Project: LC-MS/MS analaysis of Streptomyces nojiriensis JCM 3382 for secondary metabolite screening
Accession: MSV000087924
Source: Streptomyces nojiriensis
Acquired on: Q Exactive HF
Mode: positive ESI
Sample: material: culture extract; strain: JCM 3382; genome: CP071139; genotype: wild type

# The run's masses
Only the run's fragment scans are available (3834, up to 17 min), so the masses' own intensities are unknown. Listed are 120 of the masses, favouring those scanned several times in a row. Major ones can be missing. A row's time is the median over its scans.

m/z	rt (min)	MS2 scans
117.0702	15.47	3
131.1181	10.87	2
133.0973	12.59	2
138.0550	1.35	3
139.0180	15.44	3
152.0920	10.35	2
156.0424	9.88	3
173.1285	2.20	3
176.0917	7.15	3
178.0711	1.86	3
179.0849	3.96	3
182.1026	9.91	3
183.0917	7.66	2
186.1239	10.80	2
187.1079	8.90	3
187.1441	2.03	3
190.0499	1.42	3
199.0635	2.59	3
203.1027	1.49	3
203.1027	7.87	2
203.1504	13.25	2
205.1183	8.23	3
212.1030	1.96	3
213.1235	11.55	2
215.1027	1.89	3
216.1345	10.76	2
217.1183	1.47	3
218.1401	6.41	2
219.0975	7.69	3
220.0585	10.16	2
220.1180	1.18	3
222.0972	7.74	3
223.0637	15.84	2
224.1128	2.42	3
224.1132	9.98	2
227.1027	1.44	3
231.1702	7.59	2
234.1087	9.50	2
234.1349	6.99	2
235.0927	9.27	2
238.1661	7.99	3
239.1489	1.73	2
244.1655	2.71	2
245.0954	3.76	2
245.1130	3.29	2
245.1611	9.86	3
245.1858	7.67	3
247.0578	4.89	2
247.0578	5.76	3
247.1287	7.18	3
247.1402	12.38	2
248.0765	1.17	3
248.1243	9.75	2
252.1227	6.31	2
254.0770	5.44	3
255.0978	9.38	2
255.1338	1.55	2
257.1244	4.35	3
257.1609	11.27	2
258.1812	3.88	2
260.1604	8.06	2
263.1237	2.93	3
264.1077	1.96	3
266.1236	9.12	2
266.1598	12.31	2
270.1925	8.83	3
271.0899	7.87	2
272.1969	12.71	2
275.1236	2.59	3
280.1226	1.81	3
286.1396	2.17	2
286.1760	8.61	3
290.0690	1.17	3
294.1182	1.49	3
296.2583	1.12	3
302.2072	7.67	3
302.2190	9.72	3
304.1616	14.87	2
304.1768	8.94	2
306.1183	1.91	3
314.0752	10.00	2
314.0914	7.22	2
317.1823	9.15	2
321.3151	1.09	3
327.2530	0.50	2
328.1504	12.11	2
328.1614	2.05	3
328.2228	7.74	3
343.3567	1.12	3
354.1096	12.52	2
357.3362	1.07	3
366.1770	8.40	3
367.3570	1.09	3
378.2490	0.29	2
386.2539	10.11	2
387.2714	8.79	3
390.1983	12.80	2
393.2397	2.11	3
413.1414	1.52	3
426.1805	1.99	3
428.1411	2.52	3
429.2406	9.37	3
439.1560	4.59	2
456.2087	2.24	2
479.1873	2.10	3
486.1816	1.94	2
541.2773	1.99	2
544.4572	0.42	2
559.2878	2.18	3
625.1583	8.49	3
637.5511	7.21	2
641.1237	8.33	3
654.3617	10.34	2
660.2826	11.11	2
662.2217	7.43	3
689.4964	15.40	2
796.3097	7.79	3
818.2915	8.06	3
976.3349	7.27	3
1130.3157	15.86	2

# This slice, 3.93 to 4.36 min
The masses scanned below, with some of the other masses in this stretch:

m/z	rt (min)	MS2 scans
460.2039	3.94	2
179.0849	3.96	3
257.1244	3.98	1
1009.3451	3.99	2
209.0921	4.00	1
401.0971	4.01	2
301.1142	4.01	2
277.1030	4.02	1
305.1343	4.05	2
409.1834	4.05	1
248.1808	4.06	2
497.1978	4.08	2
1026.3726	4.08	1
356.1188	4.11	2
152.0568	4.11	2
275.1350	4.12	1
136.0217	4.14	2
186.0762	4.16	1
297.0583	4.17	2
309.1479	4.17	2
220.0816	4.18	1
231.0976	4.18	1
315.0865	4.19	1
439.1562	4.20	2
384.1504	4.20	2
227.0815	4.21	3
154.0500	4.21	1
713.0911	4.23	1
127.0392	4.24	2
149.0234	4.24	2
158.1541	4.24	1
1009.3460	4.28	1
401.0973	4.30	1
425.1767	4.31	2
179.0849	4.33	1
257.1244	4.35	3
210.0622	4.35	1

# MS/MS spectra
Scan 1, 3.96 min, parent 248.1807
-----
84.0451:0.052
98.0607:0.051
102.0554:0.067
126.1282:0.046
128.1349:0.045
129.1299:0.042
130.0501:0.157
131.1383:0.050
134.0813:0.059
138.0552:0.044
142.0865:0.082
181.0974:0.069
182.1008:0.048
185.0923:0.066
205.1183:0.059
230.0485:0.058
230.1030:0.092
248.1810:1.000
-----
Small ions: 126.1282 C8H16N+. Formula: undetermined. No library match.

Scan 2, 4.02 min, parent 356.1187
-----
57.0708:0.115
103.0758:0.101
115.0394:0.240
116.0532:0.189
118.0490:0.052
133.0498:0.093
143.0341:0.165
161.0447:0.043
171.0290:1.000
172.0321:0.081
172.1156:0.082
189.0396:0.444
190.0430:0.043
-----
Likely formula C12H18O11 ([M+NH4]+, ion C12H22NO11+). (p = 0.87).
Peaks: 189.0396 C7H9O6+ | 171.0290 C7H7O5+ | 161.0447 C6H9O5+ | 143.0341 C6H7O4+ | 133.0498 C5H9O4+ | 115.0394 C5H7O3+ | 103.0758 C5H11O2+ | 57.0708 C4H9+

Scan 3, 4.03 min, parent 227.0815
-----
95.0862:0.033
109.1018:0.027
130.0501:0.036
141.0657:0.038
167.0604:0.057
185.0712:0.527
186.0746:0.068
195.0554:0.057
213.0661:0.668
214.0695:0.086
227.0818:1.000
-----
Likely formula C13H10N2O2 ([M+H]+, ion C13H11N2O2+). (p = 0.99).
Ranked candidates for C13H10N2O2 [M+H]+: COC(=O)c1nccc2c1[nH]c1ccccc12: 16% | COC(=O)c1cc2c3ccccc3nc-2c[nH]1 (in silico): 9% | none of these: 75%
Peaks: 227.0818 precursor | 213.0661 C12H9N2O2+ loss of CH2 | 195.0554 C12H7N2O+ loss of CH4O | 185.0712 C11H9N2O+ loss of C2H2O | 167.0604 C11H7N2+ loss of C2H4O2

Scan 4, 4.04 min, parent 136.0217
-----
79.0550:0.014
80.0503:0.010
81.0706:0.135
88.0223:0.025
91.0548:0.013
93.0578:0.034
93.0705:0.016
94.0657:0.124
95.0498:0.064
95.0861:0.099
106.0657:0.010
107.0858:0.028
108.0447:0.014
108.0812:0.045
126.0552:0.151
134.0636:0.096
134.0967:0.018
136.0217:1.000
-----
Ion formula probably C7H6NS+. This spectrum alone may not be enough to confirm it.

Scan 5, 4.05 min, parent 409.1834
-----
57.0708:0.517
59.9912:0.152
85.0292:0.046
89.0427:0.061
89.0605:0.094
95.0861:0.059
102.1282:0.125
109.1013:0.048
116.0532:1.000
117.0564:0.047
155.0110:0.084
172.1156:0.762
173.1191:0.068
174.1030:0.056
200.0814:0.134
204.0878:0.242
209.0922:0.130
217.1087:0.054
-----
Ion formula probably C19H30NaO8+. This spectrum alone may not be enough to confirm it. Much of the strong signal is not assigned to this ion.

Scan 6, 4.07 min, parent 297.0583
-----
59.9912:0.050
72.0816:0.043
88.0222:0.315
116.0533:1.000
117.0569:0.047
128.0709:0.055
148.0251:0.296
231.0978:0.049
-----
Neutral formula C10H20N2S4 ([M+H]+); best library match Disulfiram, SMILES CCN(CC)C(=S)SSC(=S)N(CC)CC.

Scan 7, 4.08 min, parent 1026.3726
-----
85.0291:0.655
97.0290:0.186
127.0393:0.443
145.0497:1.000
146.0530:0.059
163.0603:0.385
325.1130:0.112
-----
Small ions: 163.0603 C6H11O5+, 145.0497 C6H9O4+, 127.0393 C6H7O3+, 97.0290 C5H5O2+, 85.0291 C4H5O2+. Often a marker: 163.0603 (hexose oxonium); isomers are possible. Formula: undetermined. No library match.

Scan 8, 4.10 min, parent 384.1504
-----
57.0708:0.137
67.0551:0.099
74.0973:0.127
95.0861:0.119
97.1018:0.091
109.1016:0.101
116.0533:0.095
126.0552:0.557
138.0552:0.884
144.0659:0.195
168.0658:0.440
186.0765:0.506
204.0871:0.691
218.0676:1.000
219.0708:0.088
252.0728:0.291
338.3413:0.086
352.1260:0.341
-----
Ion formula C14H26NO11+; adduct and structure open. (p = 1.00).
Peaks: 252.0728 C8H14NO8+ | 204.0871 C8H14NO5+ | 186.0765 C8H12NO4+ | 168.0658 C8H10NO3+ | 144.0659 C6H10NO3+ | 138.0552 C7H8NO2+ | 126.0552 C6H8NO2+ | 109.1016 C8H13+ | 97.1018 C7H13+ | 95.0861 C7H11+ | 74.0973 C4H12N+ | 67.0551 C5H7+ | 57.0708 C4H9+

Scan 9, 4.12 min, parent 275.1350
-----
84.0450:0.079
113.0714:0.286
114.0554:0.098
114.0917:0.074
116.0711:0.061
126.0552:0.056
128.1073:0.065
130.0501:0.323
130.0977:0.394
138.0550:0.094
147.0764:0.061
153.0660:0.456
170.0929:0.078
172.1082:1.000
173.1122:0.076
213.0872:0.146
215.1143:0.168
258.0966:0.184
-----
Likely formula C10H18N4O5 ([M+H]+, ion C10H19N4O5+). (p = 0.80).
Peaks: 215.1143 C8H15N4O3+ loss of C2H4O2 | 213.0872 C9H13N2O4+ loss of CH6N2O | 172.1082 C7H14N3O2+ | 170.0929 C7H12N3O2+ | 153.0660 C7H9N2O2+ | 147.0764 C5H11N2O3+ | 138.0550 C7H8NO2+ | 130.0977 C5H12N3O+ | 130.0501 C5H8NO3+ | 128.1073 C7H14NO+ | 126.0552 C6H8NO2+ | 116.0711 C5H10NO2+ | 114.0917 C6H12NO+ | 114.0554 C5H8NO2+ | 113.0714 C5H9N2O+ | 84.0450 C4H6NO+

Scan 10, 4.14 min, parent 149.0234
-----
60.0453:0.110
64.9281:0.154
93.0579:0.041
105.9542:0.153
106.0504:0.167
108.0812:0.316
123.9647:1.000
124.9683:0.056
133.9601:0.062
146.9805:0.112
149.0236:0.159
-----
Ion formula probably C8H5O3+. May be an in-source fragment. Much of the strong signal is not assigned to this ion.

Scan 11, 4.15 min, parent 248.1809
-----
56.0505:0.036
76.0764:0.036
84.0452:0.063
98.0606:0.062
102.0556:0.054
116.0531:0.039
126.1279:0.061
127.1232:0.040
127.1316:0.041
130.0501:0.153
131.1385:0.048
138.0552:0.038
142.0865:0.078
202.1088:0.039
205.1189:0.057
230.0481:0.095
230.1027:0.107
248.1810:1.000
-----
Small ions: 127.1232 C7H15N2+, 126.1279 C8H16N+. Formula: undetermined. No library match.

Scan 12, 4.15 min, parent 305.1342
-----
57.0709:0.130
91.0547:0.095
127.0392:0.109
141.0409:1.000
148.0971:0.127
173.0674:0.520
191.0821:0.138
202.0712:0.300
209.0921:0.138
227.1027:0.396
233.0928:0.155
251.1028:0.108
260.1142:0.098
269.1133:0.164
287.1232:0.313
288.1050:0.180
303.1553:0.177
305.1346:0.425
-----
Likely formula C12H20N2O7 ([M+H]+, ion C12H21N2O7+).

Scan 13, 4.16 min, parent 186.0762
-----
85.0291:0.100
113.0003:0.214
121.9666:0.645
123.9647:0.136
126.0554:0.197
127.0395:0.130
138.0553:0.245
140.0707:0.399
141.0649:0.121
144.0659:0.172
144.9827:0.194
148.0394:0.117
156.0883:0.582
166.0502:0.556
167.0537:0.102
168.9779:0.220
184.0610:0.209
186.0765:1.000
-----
Ion formula C8H12NO4+; adduct and structure open.

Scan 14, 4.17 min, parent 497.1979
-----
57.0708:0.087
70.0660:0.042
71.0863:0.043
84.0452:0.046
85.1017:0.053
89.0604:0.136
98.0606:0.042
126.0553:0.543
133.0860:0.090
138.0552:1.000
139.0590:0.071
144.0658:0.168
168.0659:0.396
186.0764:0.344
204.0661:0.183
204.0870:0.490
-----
Likely formula C19H32N2O13 ([M+H]+, ion C19H33N2O13+). (p = 0.96). Likely class: Organooxygen compounds.
Peaks: 204.0870 C8H14NO5+ | 204.0661 C11H10NO3+ | 186.0764 C8H12NO4+ | 168.0659 C8H10NO3+ | 144.0658 C6H10NO3+ | 138.0552 C7H8NO2+ | 133.0860 C6H13O3+ | 126.0553 C6H8NO2+ | 98.0606 C5H8NO+ | 89.0604 C4H9O2+ | 85.1017 C6H13+ | 84.0452 C4H6NO+ | 71.0863 C5H11+ | 70.0660 C4H8N+ | 57.0708 C4H9+

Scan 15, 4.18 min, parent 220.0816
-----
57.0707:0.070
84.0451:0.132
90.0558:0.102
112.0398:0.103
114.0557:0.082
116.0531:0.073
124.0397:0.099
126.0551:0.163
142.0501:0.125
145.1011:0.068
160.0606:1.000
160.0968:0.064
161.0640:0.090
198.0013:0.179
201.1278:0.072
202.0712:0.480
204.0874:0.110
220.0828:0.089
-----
Likely formula C8H13NO6 ([M+H]+, ion C8H14NO6+). (p = 0.78).
Ranked candidates for C8H13NO6 [M+H]+: CC(=O)NC1C(=O)OC(CO)C(O)C1O: 18% | none of these: 82%
Peaks: 220.0828 precursor | 202.0712 C8H12NO5+ loss of H2O | 160.0606 C6H10NO4+ loss of C2H4O2 | 142.0501 C6H8NO3+ loss of C2H6O3 | 126.0551 C6H8NO2+ loss of C2H6O4 | 124.0397 C6H6NO2+ | 114.0557 C5H8NO2+ | 112.0398 C5H6NO2+ | 90.0558 C3H8NO2+ | 84.0451 C4H6NO+ | 57.0707 C4H9+

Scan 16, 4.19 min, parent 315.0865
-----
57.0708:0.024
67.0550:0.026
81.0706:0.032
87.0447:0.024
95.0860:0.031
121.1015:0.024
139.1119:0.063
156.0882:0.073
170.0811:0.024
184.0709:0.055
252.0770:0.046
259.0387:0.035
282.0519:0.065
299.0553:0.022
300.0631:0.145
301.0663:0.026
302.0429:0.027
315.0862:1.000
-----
Small ions: 95.0860 C7H11+, 87.0447 C4H7O2+, 81.0706 C6H9+. Formula: undetermined. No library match.

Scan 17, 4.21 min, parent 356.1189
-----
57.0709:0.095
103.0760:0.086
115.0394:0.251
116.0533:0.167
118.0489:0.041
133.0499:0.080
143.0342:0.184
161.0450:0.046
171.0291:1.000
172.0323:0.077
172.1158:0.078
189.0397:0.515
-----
Likely formula C12H18O11 ([M+NH4]+, ion C12H22NO11+). (p = 0.87).
Peaks: 189.0397 C7H9O6+ | 171.0291 C7H7O5+ | 161.0450 C6H9O5+ | 143.0342 C6H7O4+ | 133.0499 C5H9O4+ | 115.0394 C5H7O3+ | 103.0760 C5H11O2+ | 57.0709 C4H9+

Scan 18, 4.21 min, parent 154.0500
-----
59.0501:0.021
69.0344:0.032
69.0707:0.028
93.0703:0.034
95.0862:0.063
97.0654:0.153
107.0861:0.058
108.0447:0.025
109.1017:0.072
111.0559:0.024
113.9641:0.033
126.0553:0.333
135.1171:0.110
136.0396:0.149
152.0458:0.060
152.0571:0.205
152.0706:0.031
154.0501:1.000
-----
Likely formula C7H7NO3 ([M+H]+, ion C7H8NO3+).

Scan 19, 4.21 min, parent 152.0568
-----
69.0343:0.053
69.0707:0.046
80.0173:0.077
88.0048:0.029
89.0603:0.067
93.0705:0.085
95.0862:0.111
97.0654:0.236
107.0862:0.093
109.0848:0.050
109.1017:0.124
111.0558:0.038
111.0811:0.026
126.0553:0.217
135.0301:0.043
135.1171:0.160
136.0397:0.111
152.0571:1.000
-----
Ion formula C5H6N5O+; adduct and structure open.

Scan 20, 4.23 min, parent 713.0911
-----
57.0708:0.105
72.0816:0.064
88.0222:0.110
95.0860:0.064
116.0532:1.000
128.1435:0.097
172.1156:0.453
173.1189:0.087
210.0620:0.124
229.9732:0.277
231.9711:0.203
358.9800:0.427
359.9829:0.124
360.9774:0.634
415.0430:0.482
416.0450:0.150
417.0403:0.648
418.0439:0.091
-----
Small ions: 128.1435 C8H18N+, 95.0860 C7H11+. Formula: undetermined. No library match.

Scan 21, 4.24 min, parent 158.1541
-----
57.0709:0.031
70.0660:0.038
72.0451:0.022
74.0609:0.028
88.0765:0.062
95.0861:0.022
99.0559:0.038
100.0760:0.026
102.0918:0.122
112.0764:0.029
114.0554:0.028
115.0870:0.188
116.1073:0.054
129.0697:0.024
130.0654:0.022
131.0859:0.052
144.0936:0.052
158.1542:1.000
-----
Likely formula C9H19NO ([M+H]+, ion C9H20NO+).

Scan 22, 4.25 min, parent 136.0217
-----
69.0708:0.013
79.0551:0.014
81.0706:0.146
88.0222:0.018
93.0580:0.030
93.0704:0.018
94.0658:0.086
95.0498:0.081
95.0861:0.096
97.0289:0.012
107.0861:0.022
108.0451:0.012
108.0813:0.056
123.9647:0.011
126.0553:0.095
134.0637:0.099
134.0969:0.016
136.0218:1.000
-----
Ion formula probably C7H6NS+. This spectrum alone may not be enough to confirm it.

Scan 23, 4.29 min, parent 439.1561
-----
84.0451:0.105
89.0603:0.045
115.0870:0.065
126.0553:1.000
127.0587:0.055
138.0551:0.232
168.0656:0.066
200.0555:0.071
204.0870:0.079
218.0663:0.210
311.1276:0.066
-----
Likely formula C16H26N2O12 ([M+H]+, ion C16H27N2O12+). (p = 0.96).
Peaks: 218.0663 C8H12NO6+ | 204.0870 C8H14NO5+ | 200.0555 C8H10NO5+ | 168.0656 C8H10NO3+ | 138.0551 C7H8NO2+ | 126.0553 C6H8NO2+ | 115.0870 C5H11N2O+ | 89.0603 C4H9O2+ | 84.0451 C4H6NO+

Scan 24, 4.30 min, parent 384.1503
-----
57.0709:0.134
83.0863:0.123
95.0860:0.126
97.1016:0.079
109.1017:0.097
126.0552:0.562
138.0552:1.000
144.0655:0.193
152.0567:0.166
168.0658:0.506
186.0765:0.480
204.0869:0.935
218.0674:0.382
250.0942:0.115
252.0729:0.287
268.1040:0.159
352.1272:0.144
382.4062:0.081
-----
[M+H]+ of C14H25NO11; a weak lead is Glycan Lacto-N-biose, CC(=O)NC1C(O)OC(CO)C(O)C1OC1OC(CO)C(O)C(O)C1O or something close to it. (p = 0.68).
Peaks: 268.1040 C9H18NO8+ | 252.0729 C8H14NO8+ | 218.0674 C8H12NO6+ | 204.0869 C8H14NO5+ | 186.0765 C8H12NO4+ | 168.0658 C8H10NO3+ | 152.0567 C4H10NO5+ | 144.0655 C6H10NO3+ | 138.0552 C7H8NO2+ | 126.0552 C6H8NO2+ | 109.1017 C8H13+ | 97.1016 C7H13+ | 95.0860 C7H11+ | 83.0863 C6H11+ | 57.0709 C4H9+

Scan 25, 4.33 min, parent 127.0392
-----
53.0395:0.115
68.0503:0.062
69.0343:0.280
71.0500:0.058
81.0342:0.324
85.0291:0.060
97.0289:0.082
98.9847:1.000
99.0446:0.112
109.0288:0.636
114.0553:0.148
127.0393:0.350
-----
Ion formula C6H7O3+; adduct and structure open. (p = 1.00).
Peaks: 127.0393 precursor | 109.0288 C6H5O2+ loss of H2O | 99.0446 C5H7O2+ loss of CO | 97.0289 C5H5O2+ loss of CH2O | 85.0291 C4H5O2+ loss of C2H2O | 81.0342 C5H5O+ loss of CH2O2 | 71.0500 C4H7O+ loss of C2O2 | 69.0343 C4H5O+ loss of C2H2O2 | 53.0395 C4H5+ loss of C2H2O3

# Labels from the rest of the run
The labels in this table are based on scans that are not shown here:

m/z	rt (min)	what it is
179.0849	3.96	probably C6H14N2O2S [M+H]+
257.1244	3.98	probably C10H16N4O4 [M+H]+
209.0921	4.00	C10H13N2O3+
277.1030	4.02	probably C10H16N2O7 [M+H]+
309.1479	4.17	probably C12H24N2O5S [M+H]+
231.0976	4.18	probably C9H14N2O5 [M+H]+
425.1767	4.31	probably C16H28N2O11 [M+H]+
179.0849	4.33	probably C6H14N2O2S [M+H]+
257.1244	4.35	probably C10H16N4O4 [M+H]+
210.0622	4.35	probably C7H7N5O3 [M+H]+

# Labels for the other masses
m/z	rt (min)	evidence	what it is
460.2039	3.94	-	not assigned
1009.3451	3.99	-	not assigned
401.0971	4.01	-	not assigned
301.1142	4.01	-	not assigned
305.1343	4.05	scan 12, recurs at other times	probably C12H20N2O7 [M+H]+ (perhaps background, or a peak's tail)
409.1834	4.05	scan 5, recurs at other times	tentatively C19H30NaO8+ (the spectrum may be mixed) (perhaps background, or a peak's tail)
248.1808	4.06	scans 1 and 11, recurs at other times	not assigned (perhaps background, or a peak's tail)
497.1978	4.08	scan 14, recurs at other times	probably C19H32N2O13 [M+H]+ (perhaps background, or a peak's tail)
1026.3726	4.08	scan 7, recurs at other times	not assigned (perhaps background, or a peak's tail)
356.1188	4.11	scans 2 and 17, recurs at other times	probably C12H18O11 [M+NH4]+ (perhaps background, or a peak's tail)
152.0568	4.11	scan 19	probably C5H6N5O+
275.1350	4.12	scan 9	probably C10H18N4O5 [M+H]+
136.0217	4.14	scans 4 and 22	tentatively C7H6NS+
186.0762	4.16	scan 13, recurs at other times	probably C8H12NO4+ (perhaps background, or a peak's tail)
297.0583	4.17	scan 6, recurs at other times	putatively Disulfiram, C10H20N2S4 [M+H]+ (perhaps background, or a peak's tail)
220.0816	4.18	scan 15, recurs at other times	probably C8H13NO6 [M+H]+ (perhaps background, or a peak's tail)
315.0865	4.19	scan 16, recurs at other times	not assigned (perhaps background, or a peak's tail)
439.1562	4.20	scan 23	probably C16H26N2O12 [M+H]+
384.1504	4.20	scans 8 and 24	tentatively Glycan Lacto-N-biose or an isomer, C14H25NO11 [M+H]+
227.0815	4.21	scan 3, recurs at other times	probably C13H10N2O2 [M+H]+ (perhaps background, or a peak's tail)
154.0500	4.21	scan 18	probably C7H7NO3 [M+H]+
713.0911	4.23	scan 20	not assigned
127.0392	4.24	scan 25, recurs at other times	C6H7O3+ (perhaps background, or a peak's tail)
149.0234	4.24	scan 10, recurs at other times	tentatively C8H5O3+ (the spectrum may be mixed) (perhaps background, or a peak's tail)
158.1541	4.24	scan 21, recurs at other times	probably C9H19NO [M+H]+ (perhaps background, or a peak's tail)
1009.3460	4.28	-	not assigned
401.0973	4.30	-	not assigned